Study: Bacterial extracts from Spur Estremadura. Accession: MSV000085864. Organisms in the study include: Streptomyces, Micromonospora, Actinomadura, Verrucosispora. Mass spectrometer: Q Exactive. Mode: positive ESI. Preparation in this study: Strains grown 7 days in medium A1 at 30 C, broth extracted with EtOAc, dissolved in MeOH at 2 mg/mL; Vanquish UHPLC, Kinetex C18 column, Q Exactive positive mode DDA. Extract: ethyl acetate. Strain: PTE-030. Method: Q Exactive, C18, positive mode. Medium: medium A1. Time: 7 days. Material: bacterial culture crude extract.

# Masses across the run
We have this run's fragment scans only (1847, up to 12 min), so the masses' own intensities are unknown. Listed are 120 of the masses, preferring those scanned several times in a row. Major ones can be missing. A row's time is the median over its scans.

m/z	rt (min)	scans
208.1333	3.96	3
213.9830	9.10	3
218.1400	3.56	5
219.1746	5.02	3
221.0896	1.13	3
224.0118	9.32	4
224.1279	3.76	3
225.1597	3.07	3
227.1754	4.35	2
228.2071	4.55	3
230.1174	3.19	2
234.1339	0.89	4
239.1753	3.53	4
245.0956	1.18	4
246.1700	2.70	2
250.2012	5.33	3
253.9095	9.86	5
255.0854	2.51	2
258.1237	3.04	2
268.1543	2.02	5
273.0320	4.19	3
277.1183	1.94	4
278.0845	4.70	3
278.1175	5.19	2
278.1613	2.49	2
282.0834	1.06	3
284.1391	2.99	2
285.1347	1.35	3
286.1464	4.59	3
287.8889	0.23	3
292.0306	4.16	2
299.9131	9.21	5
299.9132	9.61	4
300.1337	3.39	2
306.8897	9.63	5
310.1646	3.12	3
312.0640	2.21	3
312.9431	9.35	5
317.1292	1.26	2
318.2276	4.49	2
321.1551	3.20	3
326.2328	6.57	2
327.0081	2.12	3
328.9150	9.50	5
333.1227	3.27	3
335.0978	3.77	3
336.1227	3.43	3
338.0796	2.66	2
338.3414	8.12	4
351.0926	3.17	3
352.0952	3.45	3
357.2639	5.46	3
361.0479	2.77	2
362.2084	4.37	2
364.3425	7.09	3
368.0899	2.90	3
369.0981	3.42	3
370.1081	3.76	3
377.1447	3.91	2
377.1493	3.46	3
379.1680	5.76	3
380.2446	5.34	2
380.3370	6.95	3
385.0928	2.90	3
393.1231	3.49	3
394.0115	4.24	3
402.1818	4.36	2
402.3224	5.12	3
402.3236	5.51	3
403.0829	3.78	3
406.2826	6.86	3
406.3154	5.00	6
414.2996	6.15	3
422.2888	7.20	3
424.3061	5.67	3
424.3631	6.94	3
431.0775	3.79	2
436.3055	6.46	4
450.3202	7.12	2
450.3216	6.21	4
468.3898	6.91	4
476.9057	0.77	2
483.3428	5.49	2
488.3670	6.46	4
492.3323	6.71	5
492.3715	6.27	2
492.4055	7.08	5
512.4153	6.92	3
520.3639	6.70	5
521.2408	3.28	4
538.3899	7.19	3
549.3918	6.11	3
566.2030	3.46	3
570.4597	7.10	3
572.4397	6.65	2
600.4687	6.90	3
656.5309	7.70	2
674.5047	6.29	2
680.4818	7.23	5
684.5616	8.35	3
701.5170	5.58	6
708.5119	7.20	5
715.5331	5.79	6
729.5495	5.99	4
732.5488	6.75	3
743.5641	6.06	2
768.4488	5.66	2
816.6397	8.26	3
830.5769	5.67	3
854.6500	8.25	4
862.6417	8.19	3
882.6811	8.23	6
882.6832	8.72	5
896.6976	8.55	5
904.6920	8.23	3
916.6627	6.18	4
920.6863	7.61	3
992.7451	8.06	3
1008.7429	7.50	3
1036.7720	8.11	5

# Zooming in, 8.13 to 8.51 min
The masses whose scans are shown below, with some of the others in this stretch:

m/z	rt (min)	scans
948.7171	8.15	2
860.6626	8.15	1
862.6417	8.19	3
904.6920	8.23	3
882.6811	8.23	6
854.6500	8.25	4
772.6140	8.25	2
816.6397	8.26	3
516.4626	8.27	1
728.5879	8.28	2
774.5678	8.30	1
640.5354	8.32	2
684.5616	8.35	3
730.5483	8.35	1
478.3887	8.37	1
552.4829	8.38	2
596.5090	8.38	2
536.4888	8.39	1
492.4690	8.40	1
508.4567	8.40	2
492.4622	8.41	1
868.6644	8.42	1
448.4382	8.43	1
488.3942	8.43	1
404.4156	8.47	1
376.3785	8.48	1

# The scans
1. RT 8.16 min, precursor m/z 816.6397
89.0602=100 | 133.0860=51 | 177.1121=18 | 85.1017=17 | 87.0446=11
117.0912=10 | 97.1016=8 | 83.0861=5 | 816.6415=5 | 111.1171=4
Ion C42H90NO13+, likely [M+NH4]+ of C42H86O13; structure open.
Peaks:
  83.0861: C6H11+
  85.1017: C6H13+
  87.0446: C4H7O2+
  89.0602: C4H9O2+
  97.1016: C7H13+
  111.1171: C8H15+
  117.0912: C6H13O2+
  133.0860: C6H13O3+
  177.1121: C8H17O4+
  816.6415: C42H90NO13+ precursor

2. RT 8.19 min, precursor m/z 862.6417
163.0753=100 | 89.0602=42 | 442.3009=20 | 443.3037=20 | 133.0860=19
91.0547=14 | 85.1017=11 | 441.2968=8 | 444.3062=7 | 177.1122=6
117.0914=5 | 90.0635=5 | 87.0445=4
Fragments with one fitting formula: 133.0860 C6H13O3+, 117.0914 C6H13O2+, 91.0547 C7H7+, 89.0602 C4H9O2+, 85.1017 C6H13+. Often a marker: 133.0860 (polyethylene glycol unit), 89.0602 (polyethylene glycol unit); isomers are possible.

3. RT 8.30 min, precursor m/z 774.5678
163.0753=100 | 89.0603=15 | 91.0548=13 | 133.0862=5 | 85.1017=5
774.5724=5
Fragments with one fitting formula: 133.0862 C6H13O3+, 91.0548 C7H7+, 89.0603 C4H9O2+, 85.1017 C6H13+. Often a marker: 89.0603 (polyethylene glycol unit); isomers are possible.

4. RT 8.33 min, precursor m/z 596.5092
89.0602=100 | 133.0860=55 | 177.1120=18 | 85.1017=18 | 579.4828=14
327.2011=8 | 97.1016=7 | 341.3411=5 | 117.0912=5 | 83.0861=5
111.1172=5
Ion C32H70NO8+, likely [M+NH4]+ of C32H66O8; structure open. Class: Organooxygen compounds.
Candidates for C32H66O8 [M+NH4]+, with the chance of each:
  CCCCCCCCCCCCCCCCCCOCCOCCOCCOCCOCCOCCOCCO (0.51)
  something else (0.49)
Peaks:
  83.0861: C6H11+
  85.1017: C6H13+
  97.1016: C7H13+
  111.1172: C8H15+
  117.0912: C6H13O2+
  327.2011: C14H31O8+
  579.4828: C32H67O8+

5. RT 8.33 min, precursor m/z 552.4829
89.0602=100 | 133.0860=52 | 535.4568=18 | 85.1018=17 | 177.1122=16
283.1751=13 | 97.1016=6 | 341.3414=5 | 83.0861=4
Tentatively CCCCCCCCCCCCCCCCCCOCCOCCOCCOCCOCCOCCO or a related isomer (C30H62O7, [M+NH4]+).
Peaks:
  83.0861: C6H11+
  85.1018: C6H13+
  97.1016: C7H13+
  283.1751: C12H27O7+
  535.4568: C30H63O7+

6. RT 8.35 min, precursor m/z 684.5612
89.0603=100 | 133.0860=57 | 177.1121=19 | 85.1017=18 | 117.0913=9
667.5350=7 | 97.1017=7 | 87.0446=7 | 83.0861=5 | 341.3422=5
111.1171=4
Tentatively CCCCCCCCCCCCCCCCCCOCCOCCOCCOCCOCCOCCOCCOCCOCCO or a related isomer (C36H74O10, [M+NH4]+). Class: Organooxygen compounds.
Peaks:
  83.0861: C6H11+
  85.1017: C6H13+
  87.0446: C4H7O2+
  97.1017: C7H13+
  111.1171: C8H15+
  117.0913: C6H13O2+
  341.3422: C22H45O2+
  667.5350: C36H75O10+

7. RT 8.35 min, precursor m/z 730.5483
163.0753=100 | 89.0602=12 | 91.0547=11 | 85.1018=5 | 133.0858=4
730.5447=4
Fragments with one fitting formula: 91.0547 C7H7+, 89.0602 C4H9O2+, 85.1018 C6H13+. Candidate ion formulas, none certain: C40H76NO10+ 0.49.

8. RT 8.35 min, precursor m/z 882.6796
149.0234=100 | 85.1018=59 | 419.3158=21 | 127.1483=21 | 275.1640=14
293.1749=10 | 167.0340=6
Ion formula probably C54H92NO8+. Another ion of the same compound would help confirm this.
Peaks:
  85.1018: C6H13+
  127.1483: C9H19+
  149.0234: C8H5O3+
  167.0340: C8H7O4+
  275.1640: C17H23O3+
  293.1749: C17H25O4+
  419.3158: C26H43O4+

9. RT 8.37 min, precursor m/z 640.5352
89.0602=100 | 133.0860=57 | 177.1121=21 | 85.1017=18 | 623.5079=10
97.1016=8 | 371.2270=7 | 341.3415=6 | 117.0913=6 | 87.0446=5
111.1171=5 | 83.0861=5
Tentatively CCCCCCCCCCCCCCCCCCOCCOCCOCCOCCOCCOCCOCCOCCO or a related isomer (C34H70O9, [M+NH4]+).
Peaks:
  83.0861: C6H11+
  85.1017: C6H13+
  87.0446: C4H7O2+
  97.1016: C7H13+
  111.1171: C8H15+
  117.0913: C6H13O2+
  341.3415: C22H45O2+
  371.2270: C16H35O9+
  623.5079: C34H71O9+

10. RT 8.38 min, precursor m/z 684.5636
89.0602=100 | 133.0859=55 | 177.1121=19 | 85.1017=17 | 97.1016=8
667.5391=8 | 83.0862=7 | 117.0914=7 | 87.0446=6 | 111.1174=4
Tentatively CCCCCCCCCCCCCCCCCCOCCOCCOCCOCCOCCOCCOCCOCCOCCO or a related isomer (C36H74O10, [M+NH4]+). Class: Organooxygen compounds.
Peaks:
  83.0862: C6H11+
  85.1017: C6H13+
  87.0446: C4H7O2+
  97.1016: C7H13+
  111.1174: C8H15+
  117.0914: C6H13O2+
  667.5391: C36H75O10+

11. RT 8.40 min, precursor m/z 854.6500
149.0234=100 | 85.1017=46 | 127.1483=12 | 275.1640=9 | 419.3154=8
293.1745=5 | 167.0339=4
Tentatively Diisononyl phthalate, CC(C)CCCCCCOC(=O)c1ccccc1C(=O)OCCCCCCC(C)C or a related isomer (C26H42O4, [2M+NH4]+). Another ion of the same compound would help confirm this.
Peaks:
  85.1017: C6H13+
  127.1483: C9H19+
  149.0234: C8H5O3+
  167.0339: C8H7O4+
  275.1640: C17H23O3+
  293.1745: C17H25O4+
  419.3154: C26H43O4+

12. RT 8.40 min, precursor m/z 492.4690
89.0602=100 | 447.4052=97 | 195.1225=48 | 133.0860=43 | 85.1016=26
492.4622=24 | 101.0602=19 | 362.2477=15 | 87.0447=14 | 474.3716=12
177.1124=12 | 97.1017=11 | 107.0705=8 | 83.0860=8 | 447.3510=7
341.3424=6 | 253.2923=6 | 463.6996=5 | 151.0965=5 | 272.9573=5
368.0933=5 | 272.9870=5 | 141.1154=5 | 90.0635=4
Fragments with one fitting formula: 133.0860 C6H13O3+, 107.0705 C4H11O3+, 101.0602 C5H9O2+, 97.1017 C7H13+, 89.0602 C4H9O2+, 87.0447 C4H7O2+, 85.1016 C6H13+, 83.0860 C6H11+. Often a marker: 133.0860 (polyethylene glycol unit), 89.0602 (polyethylene glycol unit); isomers are possible.

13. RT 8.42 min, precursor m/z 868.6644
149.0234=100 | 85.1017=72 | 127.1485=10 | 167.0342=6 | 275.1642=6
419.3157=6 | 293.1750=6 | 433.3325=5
Fragments with one fitting formula: 127.1485 C9H19+, 85.1017 C6H13+.

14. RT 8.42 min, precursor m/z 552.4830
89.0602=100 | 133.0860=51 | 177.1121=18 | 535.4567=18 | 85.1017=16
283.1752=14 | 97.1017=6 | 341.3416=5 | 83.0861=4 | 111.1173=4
[M+NH4]+ of C30H62O7; probably CCCCCCCCCCCCCCCCCCOCCOCCOCCOCCOCCOCCO or a near isomer. Class: Organooxygen compounds.
Peaks:
  83.0861: C6H11+
  85.1017: C6H13+
  97.1017: C7H13+
  111.1173: C8H15+
  283.1752: C12H27O7+
  535.4567: C30H63O7+

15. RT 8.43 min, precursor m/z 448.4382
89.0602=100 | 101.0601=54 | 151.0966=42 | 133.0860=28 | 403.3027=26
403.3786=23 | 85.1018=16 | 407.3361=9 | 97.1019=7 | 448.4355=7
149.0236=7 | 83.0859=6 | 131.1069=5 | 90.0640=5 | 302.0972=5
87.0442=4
Tentatively 2-[2-(2-icosoxyethoxy)ethoxy]ethanol, CCCCCCCCCCCCCCCCCCCCOCCOCCOCCO or a related isomer (C26H54O4, [M+NH4]+).
Peaks:
  83.0859: C6H11+
  85.1018: C6H13+
  87.0442: C4H7O2+
  97.1019: C7H13+
  101.0601: C5H9O2+
  131.1069: C7H15O2+
  151.0966: C6H15O4+
  403.3786: C24H51O4+
  448.4355: C26H58NO4+ precursor

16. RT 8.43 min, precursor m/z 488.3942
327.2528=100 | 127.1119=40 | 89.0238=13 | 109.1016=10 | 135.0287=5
Ion formula probably C27H54NO6+.
Peaks:
  89.0238: C3H5O3+
  109.1016: C8H13+
  127.1119: C8H15O+
  135.0287: C4H7O5+
  327.2528: C19H35O4+

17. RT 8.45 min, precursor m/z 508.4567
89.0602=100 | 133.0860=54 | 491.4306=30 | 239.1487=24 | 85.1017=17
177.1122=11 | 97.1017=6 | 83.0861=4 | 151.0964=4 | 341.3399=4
Tentatively 2-[2-[2-[2-(2-octadecoxyethoxy)ethoxy]ethoxy]ethoxy]ethanol, CCCCCCCCCCCCCCCCCCOCCOCCOCCOCCOCCO or a related isomer (C28H58O6, [M+NH4]+). Class: Organooxygen compounds.
Peaks:
  83.0861: C6H11+
  85.1017: C6H13+
  97.1017: C7H13+
  151.0964: C6H15O4+
  239.1487: C10H23O6+
  491.4306: C28H59O6+

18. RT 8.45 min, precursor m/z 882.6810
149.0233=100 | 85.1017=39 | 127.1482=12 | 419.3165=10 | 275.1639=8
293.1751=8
Ion formula probably C54H92NO8+. Another ion of the same compound would help confirm this.
Peaks:
  85.1017: C6H13+
  127.1482: C9H19+
  149.0233: C8H5O3+
  275.1639: C17H23O3+
  293.1751: C17H25O4+
  419.3165: C26H43O4+

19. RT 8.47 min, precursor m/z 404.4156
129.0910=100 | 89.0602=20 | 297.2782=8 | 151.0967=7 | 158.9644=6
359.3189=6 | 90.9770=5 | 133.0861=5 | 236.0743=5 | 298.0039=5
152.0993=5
Fragments with one fitting formula: 133.0861 C6H13O3+, 129.0910 C7H13O2+, 89.0602 C4H9O2+. Often a marker: 89.0602 (polyethylene glycol unit); isomers are possible.

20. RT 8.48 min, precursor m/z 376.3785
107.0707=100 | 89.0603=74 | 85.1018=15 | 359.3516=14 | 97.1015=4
Ion C22H50NO3+, likely [M+NH4]+ of C22H46O3; structure open.
Candidates for C22H46O3 [M+NH4]+, with the chance of each:
  2-(2-octadecoxyethoxy)ethanol, CCCCCCCCCCCCCCCCCCOCCOCCO (0.42)
  2-[2-(16-methylheptadecoxy)ethoxy]ethanol, CC(C)CCCCCCCCCCCCCCCOCCOCCO (0.16)
  something else (0.42)
Peaks:
  85.1018: C6H13+
  97.1015: C7H13+
  107.0707: C4H11O3+
  359.3516: C22H47O3+

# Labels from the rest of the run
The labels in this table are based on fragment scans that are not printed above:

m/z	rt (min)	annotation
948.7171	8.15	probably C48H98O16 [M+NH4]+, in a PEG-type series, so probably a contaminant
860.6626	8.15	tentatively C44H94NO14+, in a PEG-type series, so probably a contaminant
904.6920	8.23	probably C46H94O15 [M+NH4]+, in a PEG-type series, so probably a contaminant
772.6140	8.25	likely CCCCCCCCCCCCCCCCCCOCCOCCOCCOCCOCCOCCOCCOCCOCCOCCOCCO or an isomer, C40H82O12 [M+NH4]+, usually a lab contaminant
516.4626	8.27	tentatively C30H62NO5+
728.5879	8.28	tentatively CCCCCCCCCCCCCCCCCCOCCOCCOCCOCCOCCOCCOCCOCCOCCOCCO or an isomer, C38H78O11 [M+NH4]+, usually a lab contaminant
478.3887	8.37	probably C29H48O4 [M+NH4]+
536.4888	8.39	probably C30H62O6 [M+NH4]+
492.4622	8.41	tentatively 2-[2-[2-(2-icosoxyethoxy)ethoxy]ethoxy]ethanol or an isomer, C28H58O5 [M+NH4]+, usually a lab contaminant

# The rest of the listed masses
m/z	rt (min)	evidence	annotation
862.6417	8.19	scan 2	unlabelled
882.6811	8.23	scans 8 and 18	tentatively C54H92NO8+
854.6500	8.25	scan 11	tentatively Diisononyl phthalate or an isomer, C26H42O4 [2M+NH4]+, usually a lab contaminant
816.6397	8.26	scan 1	probably C42H86O13 [M+NH4]+, in a PEG-type series, so probably a contaminant
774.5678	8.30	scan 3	unlabelled
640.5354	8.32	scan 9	tentatively CCCCCCCCCCCCCCCCCCOCCOCCOCCOCCOCCOCCOCCOCCO or an isomer, C34H70O9 [M+NH4]+, usually a lab contaminant
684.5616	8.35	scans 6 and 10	tentatively CCCCCCCCCCCCCCCCCCOCCOCCOCCOCCOCCOCCOCCOCCOCCO or an isomer, C36H74O10 [M+NH4]+, usually a lab contaminant
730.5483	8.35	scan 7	unlabelled
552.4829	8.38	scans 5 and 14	likely CCCCCCCCCCCCCCCCCCOCCOCCOCCOCCOCCOCCO or an isomer, C30H62O7 [M+NH4]+, usually a lab contaminant
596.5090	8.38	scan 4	probably C32H66O8 [M+NH4]+, in a PEG-type series, so probably a contaminant
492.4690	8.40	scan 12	unlabelled
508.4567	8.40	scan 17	tentatively 2-[2-[2-[2-(2-octadecoxyethoxy)ethoxy]ethoxy]ethoxy]ethanol or an isomer, C28H58O6 [M+NH4]+, usually a lab contaminant
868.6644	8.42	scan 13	unlabelled
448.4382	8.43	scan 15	tentatively 2-[2-(2-icosoxyethoxy)ethoxy]ethanol or an isomer, C26H54O4 [M+NH4]+, usually a lab contaminant
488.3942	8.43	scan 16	tentatively C27H54NO6+
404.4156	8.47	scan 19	unlabelled
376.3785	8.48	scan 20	probably C22H46O3 [M+NH4]+